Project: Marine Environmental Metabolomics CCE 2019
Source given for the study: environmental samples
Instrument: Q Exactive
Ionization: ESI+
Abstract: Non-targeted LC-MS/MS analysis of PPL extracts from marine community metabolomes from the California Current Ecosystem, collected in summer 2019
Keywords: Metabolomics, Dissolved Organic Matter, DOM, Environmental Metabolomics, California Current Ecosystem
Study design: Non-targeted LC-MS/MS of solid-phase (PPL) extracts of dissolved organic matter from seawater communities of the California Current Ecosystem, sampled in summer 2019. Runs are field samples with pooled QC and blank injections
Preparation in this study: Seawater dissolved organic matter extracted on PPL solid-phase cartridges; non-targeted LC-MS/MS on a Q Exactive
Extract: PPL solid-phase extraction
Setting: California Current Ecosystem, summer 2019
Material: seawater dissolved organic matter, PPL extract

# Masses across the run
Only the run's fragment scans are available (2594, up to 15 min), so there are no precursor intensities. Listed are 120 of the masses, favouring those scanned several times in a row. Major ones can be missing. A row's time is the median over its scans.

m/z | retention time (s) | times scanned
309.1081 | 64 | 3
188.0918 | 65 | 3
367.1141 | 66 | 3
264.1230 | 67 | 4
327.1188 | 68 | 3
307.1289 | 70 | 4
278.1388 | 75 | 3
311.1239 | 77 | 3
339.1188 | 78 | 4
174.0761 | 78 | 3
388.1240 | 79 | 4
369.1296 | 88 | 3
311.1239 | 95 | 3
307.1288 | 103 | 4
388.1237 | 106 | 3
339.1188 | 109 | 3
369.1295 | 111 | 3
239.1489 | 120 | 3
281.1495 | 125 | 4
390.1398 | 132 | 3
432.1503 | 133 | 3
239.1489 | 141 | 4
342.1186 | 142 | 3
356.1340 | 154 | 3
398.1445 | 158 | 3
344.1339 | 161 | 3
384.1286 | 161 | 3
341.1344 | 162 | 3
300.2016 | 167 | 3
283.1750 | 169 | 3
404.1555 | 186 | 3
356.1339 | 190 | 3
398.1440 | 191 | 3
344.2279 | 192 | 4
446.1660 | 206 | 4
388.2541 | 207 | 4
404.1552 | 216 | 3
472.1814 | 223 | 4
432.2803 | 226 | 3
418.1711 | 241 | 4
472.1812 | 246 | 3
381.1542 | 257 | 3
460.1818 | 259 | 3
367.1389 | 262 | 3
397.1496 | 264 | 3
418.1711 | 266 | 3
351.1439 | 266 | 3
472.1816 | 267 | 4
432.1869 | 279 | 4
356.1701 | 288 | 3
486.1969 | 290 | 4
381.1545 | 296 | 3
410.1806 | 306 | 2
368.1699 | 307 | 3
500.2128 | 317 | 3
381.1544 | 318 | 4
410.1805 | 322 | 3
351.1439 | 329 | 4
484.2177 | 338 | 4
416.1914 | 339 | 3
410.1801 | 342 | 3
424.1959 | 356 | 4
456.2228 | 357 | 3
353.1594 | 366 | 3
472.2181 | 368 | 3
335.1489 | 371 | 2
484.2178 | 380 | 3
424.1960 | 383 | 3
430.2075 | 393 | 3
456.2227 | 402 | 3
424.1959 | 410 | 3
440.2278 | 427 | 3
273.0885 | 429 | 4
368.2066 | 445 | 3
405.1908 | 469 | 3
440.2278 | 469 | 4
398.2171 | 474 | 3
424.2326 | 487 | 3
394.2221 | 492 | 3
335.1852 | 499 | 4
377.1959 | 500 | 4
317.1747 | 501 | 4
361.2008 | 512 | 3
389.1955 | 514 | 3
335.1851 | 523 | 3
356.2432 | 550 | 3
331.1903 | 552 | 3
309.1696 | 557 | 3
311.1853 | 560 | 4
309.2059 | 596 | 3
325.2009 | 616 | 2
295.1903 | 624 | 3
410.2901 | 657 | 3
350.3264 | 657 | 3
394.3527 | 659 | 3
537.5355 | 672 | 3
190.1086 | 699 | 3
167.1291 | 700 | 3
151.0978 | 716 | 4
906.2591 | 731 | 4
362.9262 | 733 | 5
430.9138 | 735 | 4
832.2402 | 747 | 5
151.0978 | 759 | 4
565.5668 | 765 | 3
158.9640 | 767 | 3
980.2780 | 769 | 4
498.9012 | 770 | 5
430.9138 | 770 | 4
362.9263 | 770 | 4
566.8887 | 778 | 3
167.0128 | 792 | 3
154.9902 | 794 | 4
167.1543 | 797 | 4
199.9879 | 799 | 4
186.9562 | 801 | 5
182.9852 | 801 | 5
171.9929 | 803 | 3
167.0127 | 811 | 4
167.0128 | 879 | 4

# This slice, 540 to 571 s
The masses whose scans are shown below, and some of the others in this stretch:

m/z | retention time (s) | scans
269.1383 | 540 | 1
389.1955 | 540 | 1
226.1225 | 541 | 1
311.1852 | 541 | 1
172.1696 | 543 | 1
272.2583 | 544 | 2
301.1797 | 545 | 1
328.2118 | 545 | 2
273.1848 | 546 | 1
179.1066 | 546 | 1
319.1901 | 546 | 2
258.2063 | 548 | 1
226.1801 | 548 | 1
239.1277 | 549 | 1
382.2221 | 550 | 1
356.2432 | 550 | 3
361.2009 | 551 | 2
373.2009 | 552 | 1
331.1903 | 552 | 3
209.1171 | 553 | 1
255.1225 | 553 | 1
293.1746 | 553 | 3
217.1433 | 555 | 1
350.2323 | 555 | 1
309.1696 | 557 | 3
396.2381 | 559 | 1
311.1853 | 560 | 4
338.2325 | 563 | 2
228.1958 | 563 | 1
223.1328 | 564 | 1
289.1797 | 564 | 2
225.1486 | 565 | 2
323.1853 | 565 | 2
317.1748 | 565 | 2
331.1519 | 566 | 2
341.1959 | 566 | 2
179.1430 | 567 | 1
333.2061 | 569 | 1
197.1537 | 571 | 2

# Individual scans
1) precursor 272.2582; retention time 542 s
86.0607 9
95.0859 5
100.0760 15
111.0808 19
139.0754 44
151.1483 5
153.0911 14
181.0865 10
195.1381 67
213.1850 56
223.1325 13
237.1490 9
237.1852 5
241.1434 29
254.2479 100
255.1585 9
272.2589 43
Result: Composition C16H34NO2+; not identified further. Confidence 1.00.
Peak assignments: 86.0607 C4H8NO+ loss of C12H26O; 95.0859 C7H11+; 100.0760 C5H10NO+ loss of C11H24O; 111.0808 C7H11O+; 213.1850 C13H25O2+ loss of C3H9N; 254.2479 C16H32NO+ loss of H2O; 272.2589 precursor

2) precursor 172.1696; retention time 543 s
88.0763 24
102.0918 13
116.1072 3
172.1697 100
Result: C10H22NO+; most likely C10H21NO as [M+H]+. No structure assigned. Confidence 0.97.
Peak assignments: 88.0763 C4H10NO+ loss of C6H12; 102.0918 C5H12NO+ loss of C5H10; 116.1072 C6H14NO+ loss of C4H8; 172.1697 precursor
Chance of each structure for C10H21NO [M+H]+: Decanamide, CCCCCCCCCC(N)=O: 0.12; N,N-Dimethyloctanamide, CCCCCCCC(=O)N(C)C: 0.07; something else: 0.81

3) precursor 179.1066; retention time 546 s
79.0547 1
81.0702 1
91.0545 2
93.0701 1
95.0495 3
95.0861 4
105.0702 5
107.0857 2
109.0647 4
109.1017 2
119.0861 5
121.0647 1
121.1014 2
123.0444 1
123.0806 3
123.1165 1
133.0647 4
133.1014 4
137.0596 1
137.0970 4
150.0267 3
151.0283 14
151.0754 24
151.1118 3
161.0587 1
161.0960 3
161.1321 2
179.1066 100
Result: C11H15O2+; most likely C11H14O2 as [M+H]+. No structure assigned. Confidence 0.85.
Peak assignments: 79.0547 C6H7+ loss of C5H8O2; 81.0702 C6H9+ loss of C5H6O2; 91.0545 C7H7+ loss of C4H8O2; 93.0701 C7H9+ loss of C4H6O2; 95.0495 C6H7O+ loss of C5H8O; 95.0861 C7H11+ loss of C4H4O2; 105.0702 C8H9+ loss of C3H6O2; 107.0857 C8H11+ loss of C3H4O2; 109.0647 C7H9O+ loss of C4H6O; 109.1017 C8H13+ loss of C3H2O2; 119.0861 C9H11+ loss of C2H4O2; 121.0647 C8H9O+ loss of C3H6O; 121.1014 C9H13+ loss of C2H2O2; 123.0444 C7H7O2+ loss of C4H8; 123.0806 C8H11O+ loss of C3H4O; 123.1165 C9H15+ loss of C2O2; 133.0647 C9H9O+ loss of C2H6O; 133.1014 C10H13+ loss of CH2O2; 137.0596 C8H9O2+ loss of C3H6; 137.0970 C9H13O+ loss of C2H2O; 151.0754 C9H11O2+ loss of C2H4; 151.1118 C10H15O+ loss of CO; 161.0960 C11H13O+ loss of H2O; 179.1066 precursor

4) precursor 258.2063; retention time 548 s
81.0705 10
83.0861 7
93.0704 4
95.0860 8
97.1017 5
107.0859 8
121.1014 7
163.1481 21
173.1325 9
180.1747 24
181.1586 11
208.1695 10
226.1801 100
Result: C14H28NO3+; most likely C14H27NO3 as [M+H]+. No structure assigned. Confidence 0.99.
Peak assignments: 81.0705 C6H9+ loss of C8H19NO3; 83.0861 C6H11+ loss of C8H17NO3; 93.0704 C7H9+; 95.0860 C7H11+ loss of C7H17NO3; 97.1017 C7H13+ loss of C7H15NO3; 107.0859 C8H11+; 121.1014 C9H13+; 163.1481 C12H19+; 173.1325 C13H17+; 180.1747 C12H22N+ loss of C2H6O3; 181.1586 C12H21O+ loss of C2H7NO2; 208.1695 C13H22NO+; 226.1801 C13H24NO2+ loss of CH4O
Chance of each structure for C14H27NO3 [M+H]+: COC(=O)CCCCCCCCCCCC(N)=O (in silico): 0.09; 14-amino-14-oxotetradecanoic acid, NC(=O)CCCCCCCCCCCCC(=O)O (in silico): 0.03; something else: 0.88

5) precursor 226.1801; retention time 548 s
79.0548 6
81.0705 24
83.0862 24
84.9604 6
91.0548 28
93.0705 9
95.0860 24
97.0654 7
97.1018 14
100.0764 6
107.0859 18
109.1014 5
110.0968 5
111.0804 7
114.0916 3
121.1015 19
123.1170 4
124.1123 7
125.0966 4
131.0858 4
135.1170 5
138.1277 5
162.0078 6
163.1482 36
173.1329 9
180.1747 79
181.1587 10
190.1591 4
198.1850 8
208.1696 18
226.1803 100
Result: Composition C13H24NO2+; not identified further. Confidence 1.00.
Peak assignments: 79.0548 C6H7+ loss of C7H17NO2; 81.0705 C6H9+ loss of C7H15NO2; 83.0862 C6H11+ loss of C7H13NO2; 91.0548 C7H7+; 93.0705 C7H9+ loss of C6H15NO2; 95.0860 C7H11+ loss of C6H13NO2; 97.0654 C6H9O+ loss of C7H15NO; 97.1018 C7H13+ loss of C6H11NO2; 100.0764 C5H10NO+ loss of C8H14O; 107.0859 C8H11+ loss of C5H13NO2; 109.1014 C8H13+ loss of C5H11NO2; 110.0968 C7H12N+ loss of C6H12O2; 111.0804 C7H11O+ loss of C6H13NO; 114.0916 C6H12NO+ loss of C7H12O; 121.1015 C9H13+ loss of C4H11NO2; 123.1170 C9H15+ loss of C4H9NO2; 124.1123 C8H14N+ loss of C5H10O2; 125.0966 C8H13O+ loss of C5H11NO; 131.0858 C10H11+; 135.1170 C10H15+ loss of C3H9NO2; 138.1277 C9H16N+ loss of C4H8O2; 163.1482 C12H19+ loss of CH5NO2; 173.1329 C13H17+ loss of 2 H2O + NH3; 180.1747 C12H22N+ loss of CH2O2; 181.1587 C12H21O+ loss of CH3NO; 190.1591 C13H20N+ loss of 2 H2O; 198.1850 C12H24NO+ loss of CO; 208.1696 C13H22NO+ loss of H2O; 226.1803 precursor
Chance of each structure: 13-amino-13-oxotridecanoic acid, NC(=O)CCCCCCCCCCCC(=O)O as [M+H-H2O]+ (in silico): 0.07; 12-cyanododecanoic acid, N#CCCCCCCCCCCCC(=O)O as [M+H]+: 0.04; something else: 0.89

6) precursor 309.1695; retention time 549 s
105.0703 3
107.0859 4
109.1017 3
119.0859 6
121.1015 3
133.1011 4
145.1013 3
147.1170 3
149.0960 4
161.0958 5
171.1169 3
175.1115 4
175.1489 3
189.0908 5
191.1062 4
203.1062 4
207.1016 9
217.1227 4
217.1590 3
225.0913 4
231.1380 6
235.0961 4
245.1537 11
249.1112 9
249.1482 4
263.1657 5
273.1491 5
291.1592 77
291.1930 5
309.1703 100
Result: C17H25O5+; most likely C17H24O5 as [M+H]+. No structure assigned. Confidence 0.95.
Peak assignments: 105.0703 C8H9+; 107.0859 C8H11+; 109.1017 C8H13+; 119.0859 C9H11+ loss of C8H14O5; 121.1015 C9H13+ loss of C8H12O5; 133.1011 C10H13+ loss of C7H12O5; 145.1013 C11H13+ loss of C6H12O5; 147.1170 C11H15+ loss of C6H10O5; 149.0960 C10H13O+ loss of C7H12O4; 161.0958 C11H13O+ loss of C6H12O4; 171.1169 C13H15+ loss of C4H10O5; 175.1115 C12H15O+ loss of C5H10O4; 175.1489 C13H19+ loss of C4H6O5; 189.0908 C12H13O2+ loss of C5H12O3; 207.1016 C12H15O3+ loss of C5H10O2; 217.1227 C14H17O2+ loss of C3H8O3; 217.1590 C15H21O+ loss of C2H4O4; 225.0913 C15H13O2+; 231.1380 C15H19O2+ loss of C2H6O3; 245.1537 C16H21O2+ loss of CH2O2 + H2O; 263.1657 C16H23O3+ loss of CH2O2; 273.1491 C17H21O3+ loss of 2 H2O; 291.1592 C17H23O4+ loss of H2O; 309.1703 precursor

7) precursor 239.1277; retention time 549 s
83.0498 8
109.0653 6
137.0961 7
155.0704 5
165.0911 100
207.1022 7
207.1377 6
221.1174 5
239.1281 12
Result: C13H19O4+; most likely C13H18O4 as [M+H]+. No structure assigned. Confidence 0.84.
Peak assignments: 83.0498 C5H7O+ loss of C8H12O3; 109.0653 C7H9O+ loss of C6H10O3; 137.0961 C9H13O+ loss of C4H6O3; 155.0704 C8H11O3+ loss of C5H8O; 165.0911 C10H13O2+ loss of C3H6O2; 207.1022 C12H15O3+ loss of CH4O; 221.1174 C13H17O3+ loss of H2O; 239.1281 precursor

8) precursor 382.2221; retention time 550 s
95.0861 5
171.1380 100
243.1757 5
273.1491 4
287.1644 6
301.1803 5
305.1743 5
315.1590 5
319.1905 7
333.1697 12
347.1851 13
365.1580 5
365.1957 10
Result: C20H32NO6+; most likely C20H28O6 as [M+NH4]+. No structure assigned. Confidence 0.97.
Peak assignments: 95.0861 C7H11+; 171.1380 C10H19O2+; 243.1757 C17H23O+ loss of C3H9NO5; 273.1491 C17H21O3+; 287.1644 C18H23O3+; 301.1803 C19H25O3+; 319.1905 C19H27O4+ loss of CH5NO2

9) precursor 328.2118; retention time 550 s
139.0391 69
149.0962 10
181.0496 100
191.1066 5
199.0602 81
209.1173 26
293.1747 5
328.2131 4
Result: C17H30NO5+; most likely C17H26O5 as [M+NH4]+. No structure assigned. Confidence 0.87.
Peak assignments: 139.0391 C7H7O3+ loss of C10H23NO2; 149.0962 C10H13O+ loss of C7H17NO4; 199.0602 C9H11O5+ loss of C8H19N; 209.1173 C12H17O3+ loss of C5H13NO2; 328.2131 precursor

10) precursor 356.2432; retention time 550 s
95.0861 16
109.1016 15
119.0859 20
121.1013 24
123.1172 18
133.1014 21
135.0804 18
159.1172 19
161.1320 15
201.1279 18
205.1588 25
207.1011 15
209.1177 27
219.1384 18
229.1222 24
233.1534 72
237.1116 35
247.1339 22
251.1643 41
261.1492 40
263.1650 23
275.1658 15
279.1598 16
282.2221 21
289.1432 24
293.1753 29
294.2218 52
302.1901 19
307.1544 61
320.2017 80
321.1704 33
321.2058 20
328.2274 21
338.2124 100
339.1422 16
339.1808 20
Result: C19H34NO5+; most likely C19H30O5 as [M+NH4]+. No structure assigned.

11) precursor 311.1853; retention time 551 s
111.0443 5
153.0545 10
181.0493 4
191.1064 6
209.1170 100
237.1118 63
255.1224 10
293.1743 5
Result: C17H27O5+; most likely C17H26O5 as [M+H]+. No structure assigned. Confidence 0.83.
Peak assignments: 111.0443 C6H7O2+; 153.0545 C8H9O3+ loss of C9H18O2; 181.0493 C9H9O4+ loss of C8H18O; 191.1064 C12H15O2+ loss of C5H12O3; 209.1170 C12H17O3+ loss of C5H10O2

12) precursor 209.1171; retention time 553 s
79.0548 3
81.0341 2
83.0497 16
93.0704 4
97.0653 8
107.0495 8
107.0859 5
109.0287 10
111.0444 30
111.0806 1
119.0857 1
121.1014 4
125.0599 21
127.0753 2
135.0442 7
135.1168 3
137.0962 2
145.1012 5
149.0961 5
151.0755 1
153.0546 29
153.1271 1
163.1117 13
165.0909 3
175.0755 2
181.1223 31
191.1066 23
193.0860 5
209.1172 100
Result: Composition C12H17O3+; not identified further. Confidence 1.00.
Peak assignments: 79.0548 C6H7+ loss of C6H10O3; 81.0341 C5H5O+ loss of C7H12O2; 83.0497 C5H7O+ loss of C7H10O2; 93.0704 C7H9+ loss of C5H8O3; 97.0653 C6H9O+ loss of C6H8O2; 107.0495 C7H7O+ loss of C5H10O2; 107.0859 C8H11+ loss of C4H6O3; 109.0287 C6H5O2+ loss of C6H12O; 111.0444 C6H7O2+ loss of C6H10O; 111.0806 C7H11O+ loss of C5H6O2; 119.0857 C9H11+ loss of C3H6O3; 121.1014 C9H13+ loss of C3H4O3; 125.0599 C7H9O2+ loss of C5H8O; 127.0753 C7H11O2+ loss of C5H6O; 135.0442 C8H7O2+ loss of C4H10O; 135.1168 C10H15+ loss of C2H2O3; 137.0962 C9H13O+ loss of C3H4O2; 145.1012 C11H13+ loss of CH2O2 + H2O; 149.0961 C10H13O+ loss of C2H4O2; 151.0755 C9H11O2+ loss of C3H6O; 153.0546 C8H9O3+ loss of C4H8; 153.1271 C10H17O+ loss of C2O2; 163.1117 C11H15O+ loss of CH2O2; 165.0909 C10H13O2+ loss of C2H4O; 175.0755 C11H11O2+; 181.1223 C11H17O2+ loss of CO; 191.1066 C12H15O2+ loss of H2O; 193.0860 C11H13O3+ loss of CH4; 209.1172 precursor

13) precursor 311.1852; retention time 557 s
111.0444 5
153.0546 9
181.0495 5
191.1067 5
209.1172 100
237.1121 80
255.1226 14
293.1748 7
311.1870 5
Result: Best ion formula, uncertain: C17H27O5+. Confidence 0.83.
Peak assignments: 111.0444 C6H7O2+; 153.0546 C8H9O3+ loss of C9H18O2; 181.0495 C9H9O4+ loss of C8H18O; 191.1067 C12H15O2+ loss of C5H12O3; 209.1172 C12H17O3+ loss of C5H10O2; 237.1121 C13H17O4+ loss of C4H10O; 255.1226 C13H19O5+ loss of C4H8; 293.1748 C17H25O4+ loss of H2O; 311.1870 precursor

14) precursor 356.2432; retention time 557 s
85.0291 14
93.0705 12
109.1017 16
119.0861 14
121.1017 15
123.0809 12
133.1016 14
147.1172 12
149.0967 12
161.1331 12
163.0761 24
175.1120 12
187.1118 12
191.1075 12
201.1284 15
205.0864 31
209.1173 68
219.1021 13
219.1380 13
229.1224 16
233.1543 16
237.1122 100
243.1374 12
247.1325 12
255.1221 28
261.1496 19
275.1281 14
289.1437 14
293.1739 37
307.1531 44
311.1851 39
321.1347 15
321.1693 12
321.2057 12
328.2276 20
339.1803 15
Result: Best ion formula, uncertain: C19H34NO5+. This scan alone may not settle the call.

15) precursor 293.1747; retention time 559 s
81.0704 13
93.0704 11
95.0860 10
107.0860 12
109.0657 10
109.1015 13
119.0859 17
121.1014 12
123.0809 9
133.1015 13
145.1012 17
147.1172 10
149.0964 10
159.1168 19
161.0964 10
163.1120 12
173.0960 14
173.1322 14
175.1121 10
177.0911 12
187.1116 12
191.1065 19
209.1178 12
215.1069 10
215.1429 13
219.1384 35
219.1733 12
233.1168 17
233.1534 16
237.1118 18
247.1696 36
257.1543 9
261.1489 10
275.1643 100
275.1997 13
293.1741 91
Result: C17H25O4+; most likely C17H24O4 as [M+H]+. No structure assigned. Confidence 0.78.
Peak assignments: 81.0704 C6H9+; 93.0704 C7H9+; 95.0860 C7H11+ loss of C10H14O4; 107.0860 C8H11+ loss of C9H14O4; 109.0657 C7H9O+ loss of C10H16O3; 109.1015 C8H13+ loss of C9H12O4; 119.0859 C9H11+ loss of C8H14O4; 121.1014 C9H13+ loss of C8H12O4; 123.0809 C8H11O+ loss of C9H14O3; 133.1015 C10H13+ loss of C7H12O4; 145.1012 C11H13+ loss of C6H12O4; 147.1172 C11H15+ loss of C6H10O4; 149.0964 C10H13O+ loss of C7H12O3; 159.1168 C12H15+ loss of C5H10O4; 161.0964 C11H13O+ loss of C6H12O3; 163.1120 C11H15O+ loss of C6H10O3; 173.0960 C12H13O+ loss of C5H12O3; 173.1322 C13H17+ loss of C4H8O4; 175.1121 C12H15O+ loss of C5H10O3; 177.0911 C11H13O2+ loss of C6H12O2; 187.1116 C13H15O+ loss of C4H10O3; 191.1065 C12H15O2+ loss of C5H10O2; 209.1178 C12H17O3+ loss of C5H8O; 215.1069 C14H15O2+; 215.1429 C15H19O+ loss of C2H6O3; 219.1384 C14H19O2+ loss of C3H6O2; 233.1534 C15H21O2+ loss of C2H4O2; 247.1696 C16H23O2+ loss of CH2O2; 257.1543 C17H21O2+ loss of 2 H2O; 261.1489 C16H21O3+ loss of CH4O; 275.1643 C17H23O3+ loss of H2O; 293.1741 precursor

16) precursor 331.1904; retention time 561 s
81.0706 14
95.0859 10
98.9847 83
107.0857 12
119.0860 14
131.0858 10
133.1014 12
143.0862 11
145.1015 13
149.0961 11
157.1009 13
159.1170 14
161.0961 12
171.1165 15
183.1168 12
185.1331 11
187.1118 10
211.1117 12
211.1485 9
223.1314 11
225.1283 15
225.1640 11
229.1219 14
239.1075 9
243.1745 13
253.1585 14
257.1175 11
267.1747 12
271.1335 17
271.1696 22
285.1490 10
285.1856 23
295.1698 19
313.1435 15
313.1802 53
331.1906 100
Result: Composition C20H27O4+; not identified further. Confidence 1.00.
Peak assignments: 81.0706 C6H9+; 95.0859 C7H11+; 107.0857 C8H11+; 119.0860 C9H11+; 131.0858 C10H11+; 133.1014 C10H13+ loss of C10H14O4; 143.0862 C11H11+ loss of C9H16O4; 145.1015 C11H13+ loss of C9H14O4; 149.0961 C10H13O+ loss of C10H14O3; 157.1009 C12H13+ loss of C8H14O4; 159.1170 C12H15+ loss of C8H12O4; 161.0961 C11H13O+ loss of C9H14O3; 171.1165 C13H15+ loss of C7H12O4; 183.1168 C14H15+ loss of C6H12O4; 185.1331 C14H17+ loss of C6H10O4; 187.1118 C13H15O+ loss of C7H12O3; 211.1117 C15H15O+ loss of C5H12O3; 211.1485 C16H19+ loss of C4H8O4; 225.1283 C16H17O+ loss of C4H10O3; 225.1640 C17H21+ loss of C3H6O4; 243.1745 C17H23O+ loss of C3H4O3; 257.1175 C16H17O3+ loss of C4H10O; 267.1747 C19H23O+ loss of CH2O2 + H2O; 271.1335 C17H19O3+ loss of C3H8O; 271.1696 C18H23O2+ loss of C2H4O2; 285.1490 C18H21O3+ loss of C2H6O; 285.1856 C19H25O2+ loss of CH2O2; 295.1698 C20H23O2+ loss of 2 H2O; 313.1802 C20H25O3+ loss of H2O; 331.1906 precursor

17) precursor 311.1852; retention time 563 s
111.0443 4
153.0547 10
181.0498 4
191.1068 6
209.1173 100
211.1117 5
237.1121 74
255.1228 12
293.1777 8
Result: C17H27O5+; most likely C17H26O5 as [M+H]+. No structure assigned. Confidence 0.82.
Peak assignments: 111.0443 C6H7O2+; 153.0547 C8H9O3+ loss of C9H18O2; 181.0498 C9H9O4+ loss of C8H18O; 191.1068 C12H15O2+ loss of C5H12O3; 209.1173 C12H17O3+ loss of C5H10O2; 211.1117 C15H15O+; 237.1121 C13H17O4+ loss of C4H10O; 255.1228 C13H19O5+ loss of C4H8

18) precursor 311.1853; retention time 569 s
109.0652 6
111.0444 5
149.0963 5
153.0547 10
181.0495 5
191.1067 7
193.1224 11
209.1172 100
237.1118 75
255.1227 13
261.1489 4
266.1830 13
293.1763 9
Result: C17H27O5+; most likely C17H26O5 as [M+H]+. No structure assigned. Confidence 0.80.
Peak assignments: 109.0652 C7H9O+; 111.0444 C6H7O2+; 149.0963 C10H13O+ loss of C7H14O4; 153.0547 C8H9O3+ loss of C9H18O2; 181.0495 C9H9O4+ loss of C8H18O; 191.1067 C12H15O2+ loss of C5H12O3; 193.1224 C12H17O2+ loss of C5H10O3; 209.1172 C12H17O3+ loss of C5H10O2; 255.1227 C13H19O5+ loss of C4H8; 261.1489 C16H21O3+; 293.1763 C17H25O4+ loss of H2O

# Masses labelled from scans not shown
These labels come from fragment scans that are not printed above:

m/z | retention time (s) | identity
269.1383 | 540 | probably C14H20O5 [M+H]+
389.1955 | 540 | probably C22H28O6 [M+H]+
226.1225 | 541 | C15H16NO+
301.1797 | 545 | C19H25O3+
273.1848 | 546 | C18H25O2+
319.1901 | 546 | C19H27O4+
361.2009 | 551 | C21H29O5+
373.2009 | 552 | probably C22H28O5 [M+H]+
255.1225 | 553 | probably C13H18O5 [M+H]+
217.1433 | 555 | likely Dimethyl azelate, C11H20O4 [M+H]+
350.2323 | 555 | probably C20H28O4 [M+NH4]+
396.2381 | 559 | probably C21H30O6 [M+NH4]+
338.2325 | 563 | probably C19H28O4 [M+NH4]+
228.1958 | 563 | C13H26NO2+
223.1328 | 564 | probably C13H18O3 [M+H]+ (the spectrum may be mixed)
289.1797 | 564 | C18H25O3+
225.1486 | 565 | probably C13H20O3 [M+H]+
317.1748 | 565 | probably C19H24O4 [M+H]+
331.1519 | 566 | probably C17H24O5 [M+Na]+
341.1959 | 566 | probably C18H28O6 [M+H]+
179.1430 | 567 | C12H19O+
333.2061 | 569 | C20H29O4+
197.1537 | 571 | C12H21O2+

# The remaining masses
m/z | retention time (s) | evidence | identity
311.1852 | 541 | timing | probably [M+H]+ of the molecule that gives 328.2118 (C17H26O5)
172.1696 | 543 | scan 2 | probably C10H21NO [M+H]+
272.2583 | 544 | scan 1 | C16H34NO2+
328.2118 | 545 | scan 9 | probably C17H26O5 [M+NH4]+
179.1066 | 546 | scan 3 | probably C11H14O2 [M+H]+
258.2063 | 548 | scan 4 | probably C14H27NO3 [M+H]+
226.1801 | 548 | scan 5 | C13H24NO2+
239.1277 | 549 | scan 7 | probably C13H18O4 [M+H]+
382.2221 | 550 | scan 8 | probably C20H28O6 [M+NH4]+
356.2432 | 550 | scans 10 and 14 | probably C19H30O5 [M+NH4]+
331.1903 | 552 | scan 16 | C20H27O4+
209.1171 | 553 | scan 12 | C12H17O3+
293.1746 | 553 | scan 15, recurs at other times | probably C17H24O4 [M+H]+ (perhaps background, or a peak's tail)
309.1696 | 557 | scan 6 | probably C17H24O5 [M+H]+
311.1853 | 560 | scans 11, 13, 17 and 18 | probably C17H26O5 [M+H]+
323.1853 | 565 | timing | probably [M+H-H2O]+ of the molecule that gives 341.1959 (C18H28O6)

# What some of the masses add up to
- At 545 s, 2 masses probably come from one molecule, C17H26O5: 328.2118 [M+NH4]+ and 311.1852 [M+H]+.
- At 566 s, 2 masses probably come from one molecule, C18H28O6: 341.1959 [M+H]+ and 323.1853 [M+H-H2O]+.